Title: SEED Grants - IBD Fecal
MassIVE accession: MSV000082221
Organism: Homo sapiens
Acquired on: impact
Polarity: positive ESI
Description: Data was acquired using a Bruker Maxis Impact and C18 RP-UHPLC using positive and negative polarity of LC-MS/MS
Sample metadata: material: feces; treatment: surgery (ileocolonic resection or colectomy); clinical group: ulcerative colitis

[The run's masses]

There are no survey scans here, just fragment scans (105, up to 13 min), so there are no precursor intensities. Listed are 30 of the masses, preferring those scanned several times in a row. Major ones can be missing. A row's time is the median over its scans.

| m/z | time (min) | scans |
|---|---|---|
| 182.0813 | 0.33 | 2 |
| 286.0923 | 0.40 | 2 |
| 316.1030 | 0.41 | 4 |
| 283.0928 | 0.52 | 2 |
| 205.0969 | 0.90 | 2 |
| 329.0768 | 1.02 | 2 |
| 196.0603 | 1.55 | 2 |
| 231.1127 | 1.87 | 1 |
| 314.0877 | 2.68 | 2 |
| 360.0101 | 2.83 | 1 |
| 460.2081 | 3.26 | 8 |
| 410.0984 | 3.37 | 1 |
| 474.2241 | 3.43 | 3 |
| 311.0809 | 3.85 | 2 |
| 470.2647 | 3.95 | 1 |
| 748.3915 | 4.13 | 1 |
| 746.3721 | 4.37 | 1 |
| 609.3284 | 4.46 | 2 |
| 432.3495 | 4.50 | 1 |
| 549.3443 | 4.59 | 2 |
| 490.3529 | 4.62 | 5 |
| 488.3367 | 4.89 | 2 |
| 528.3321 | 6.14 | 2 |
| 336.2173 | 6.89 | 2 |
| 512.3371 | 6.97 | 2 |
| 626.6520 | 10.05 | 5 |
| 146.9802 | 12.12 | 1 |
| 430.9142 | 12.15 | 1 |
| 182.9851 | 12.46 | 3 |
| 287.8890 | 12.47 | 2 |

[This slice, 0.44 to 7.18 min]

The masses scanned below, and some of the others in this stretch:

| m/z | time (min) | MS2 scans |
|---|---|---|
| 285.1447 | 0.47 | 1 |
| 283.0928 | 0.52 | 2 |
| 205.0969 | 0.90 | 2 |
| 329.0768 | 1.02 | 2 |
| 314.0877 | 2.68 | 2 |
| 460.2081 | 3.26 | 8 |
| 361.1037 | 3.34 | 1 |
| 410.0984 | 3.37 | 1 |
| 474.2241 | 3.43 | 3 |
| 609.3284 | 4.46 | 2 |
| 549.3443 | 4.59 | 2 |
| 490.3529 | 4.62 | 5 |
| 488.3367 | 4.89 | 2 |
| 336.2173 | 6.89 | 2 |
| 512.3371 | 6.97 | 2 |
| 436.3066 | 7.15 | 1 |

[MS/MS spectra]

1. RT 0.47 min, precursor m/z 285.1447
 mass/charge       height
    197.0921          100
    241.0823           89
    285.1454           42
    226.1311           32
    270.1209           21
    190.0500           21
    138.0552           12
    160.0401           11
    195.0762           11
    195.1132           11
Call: Best structure, with high confidence: Palythene, CC=CNC1=C(OC)C(=NCC(=O)O)CC(O)(CO)C1 (C13H20N2O5, [M+H]+).
Fragment ions:
m/z 138.0552 C7H8NO2+ loss of C6H13NO3
m/z 190.0500 C10H8NO3+
m/z 195.0762 C9H11N2O3+ loss of C4H10O2
m/z 195.1132 C10H15N2O2+ loss of C3H6O3
m/z 197.0921 C9H13N2O3+ loss of C4H8O2
m/z 241.0823 C10H13N2O5+ loss of C3H8
m/z 285.1454 precursor
Chance of each structure for C13H20N2O5 [M+H]+:
Palythene, CC=CNC1=C(OC)C(=NCC(=O)O)CC(O)(CO)C1 (92%)
other (8%)

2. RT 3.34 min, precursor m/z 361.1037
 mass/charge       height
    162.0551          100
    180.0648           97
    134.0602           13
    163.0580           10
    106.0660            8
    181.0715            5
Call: C17H17N2O7+; most likely C17H16N2O7 as [M+H]+. No structure assigned.
Fragment ions:
m/z 106.0660 C7H8N+
m/z 134.0602 C8H8NO+
m/z 162.0551 C9H8NO2+ loss of C8H9NO5
m/z 180.0648 C9H10NO3+ loss of C8H7NO4

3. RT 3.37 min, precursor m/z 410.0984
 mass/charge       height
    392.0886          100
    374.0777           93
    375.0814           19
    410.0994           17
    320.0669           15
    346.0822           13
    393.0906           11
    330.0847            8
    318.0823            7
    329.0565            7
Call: C20H16N3O7+; most likely C20H15N3O7 as [M+H]+. No structure assigned.
Fragment ions:
m/z 320.0669 C17H10N3O4+ loss of C3H6O3
m/z 330.0847 C19H12N3O3+ loss of CH4O4
m/z 346.0822 C19H12N3O4+ loss of CH2O2 + H2O
m/z 374.0777 C20H12N3O5+ loss of 2 H2O
m/z 392.0886 C20H14N3O6+ loss of H2O
m/z 410.0994 precursor

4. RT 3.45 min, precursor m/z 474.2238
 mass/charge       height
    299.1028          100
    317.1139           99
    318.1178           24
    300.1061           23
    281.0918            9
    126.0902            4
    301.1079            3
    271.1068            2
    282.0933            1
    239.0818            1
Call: Composition C24H32N3O7+; not identified further.
Fragment ions:
m/z 126.0902 C7H12NO+
m/z 281.0918 C16H13N2O3+ loss of C8H19NO4
m/z 299.1028 C16H15N2O4+ loss of C8H17NO3

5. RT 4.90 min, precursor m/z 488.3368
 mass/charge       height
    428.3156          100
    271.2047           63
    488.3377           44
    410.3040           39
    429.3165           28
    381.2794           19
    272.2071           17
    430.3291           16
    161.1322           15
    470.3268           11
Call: C29H46NO5+; most likely C29H45NO5 as [M+H]+. No structure assigned.
Fragment ions:
m/z 161.1322 C12H17+
m/z 271.2047 C19H27O+
m/z 381.2794 C26H37O2+ loss of C3H9NO3
m/z 410.3040 C27H40NO2+ loss of C2H6O3
m/z 428.3156 C27H42NO3+ loss of C2H4O2
m/z 430.3291 C27H44NO3+ loss of C2H2O2
m/z 470.3268 C29H44NO4+ loss of H2O
m/z 488.3377 precursor

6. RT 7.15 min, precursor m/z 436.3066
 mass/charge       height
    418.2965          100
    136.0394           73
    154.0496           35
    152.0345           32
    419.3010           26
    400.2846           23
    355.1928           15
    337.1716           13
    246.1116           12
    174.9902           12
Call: C25H42NO5+; most likely C25H41NO5 as [M+H]+. No structure assigned.
Fragment ions:
m/z 136.0394 C7H6NO2+
m/z 152.0345 C7H6NO3+
m/z 154.0496 C7H8NO3+
m/z 400.2846 C25H38NO3+ loss of 2 H2O
m/z 418.2965 C25H40NO4+ loss of H2O
Chance of each structure for C25H41NO5 [M+H]+:
CCCCCCC(O)CCCCCCCCCCC(=O)Nc1ccc(O)c(C(=O)O)c1 (in silico) (21%)
other (79%)

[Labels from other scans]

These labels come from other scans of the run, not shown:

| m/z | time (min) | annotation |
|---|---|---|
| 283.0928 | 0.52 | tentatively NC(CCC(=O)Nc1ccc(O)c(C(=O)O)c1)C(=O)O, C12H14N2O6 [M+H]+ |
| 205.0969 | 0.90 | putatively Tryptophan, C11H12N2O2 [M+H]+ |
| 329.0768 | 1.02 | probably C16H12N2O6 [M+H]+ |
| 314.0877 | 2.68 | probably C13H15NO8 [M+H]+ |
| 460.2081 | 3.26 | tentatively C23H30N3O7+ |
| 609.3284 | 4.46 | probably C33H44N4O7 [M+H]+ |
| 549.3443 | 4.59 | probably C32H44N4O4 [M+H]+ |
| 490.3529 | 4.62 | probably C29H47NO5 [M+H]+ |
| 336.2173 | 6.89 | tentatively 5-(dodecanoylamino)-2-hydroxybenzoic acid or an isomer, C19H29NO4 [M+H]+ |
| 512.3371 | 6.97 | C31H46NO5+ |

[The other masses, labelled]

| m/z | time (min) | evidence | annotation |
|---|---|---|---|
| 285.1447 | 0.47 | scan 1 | Palythene, C13H20N2O5 [M+H]+ |
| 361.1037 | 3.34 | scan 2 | probably C17H16N2O7 [M+H]+ |
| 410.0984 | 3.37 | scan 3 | probably C20H15N3O7 [M+H]+ |
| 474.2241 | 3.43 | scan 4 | C24H32N3O7+ |
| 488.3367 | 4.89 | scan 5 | probably C29H45NO5 [M+H]+ |
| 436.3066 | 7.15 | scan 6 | probably C25H41NO5 [M+H]+ |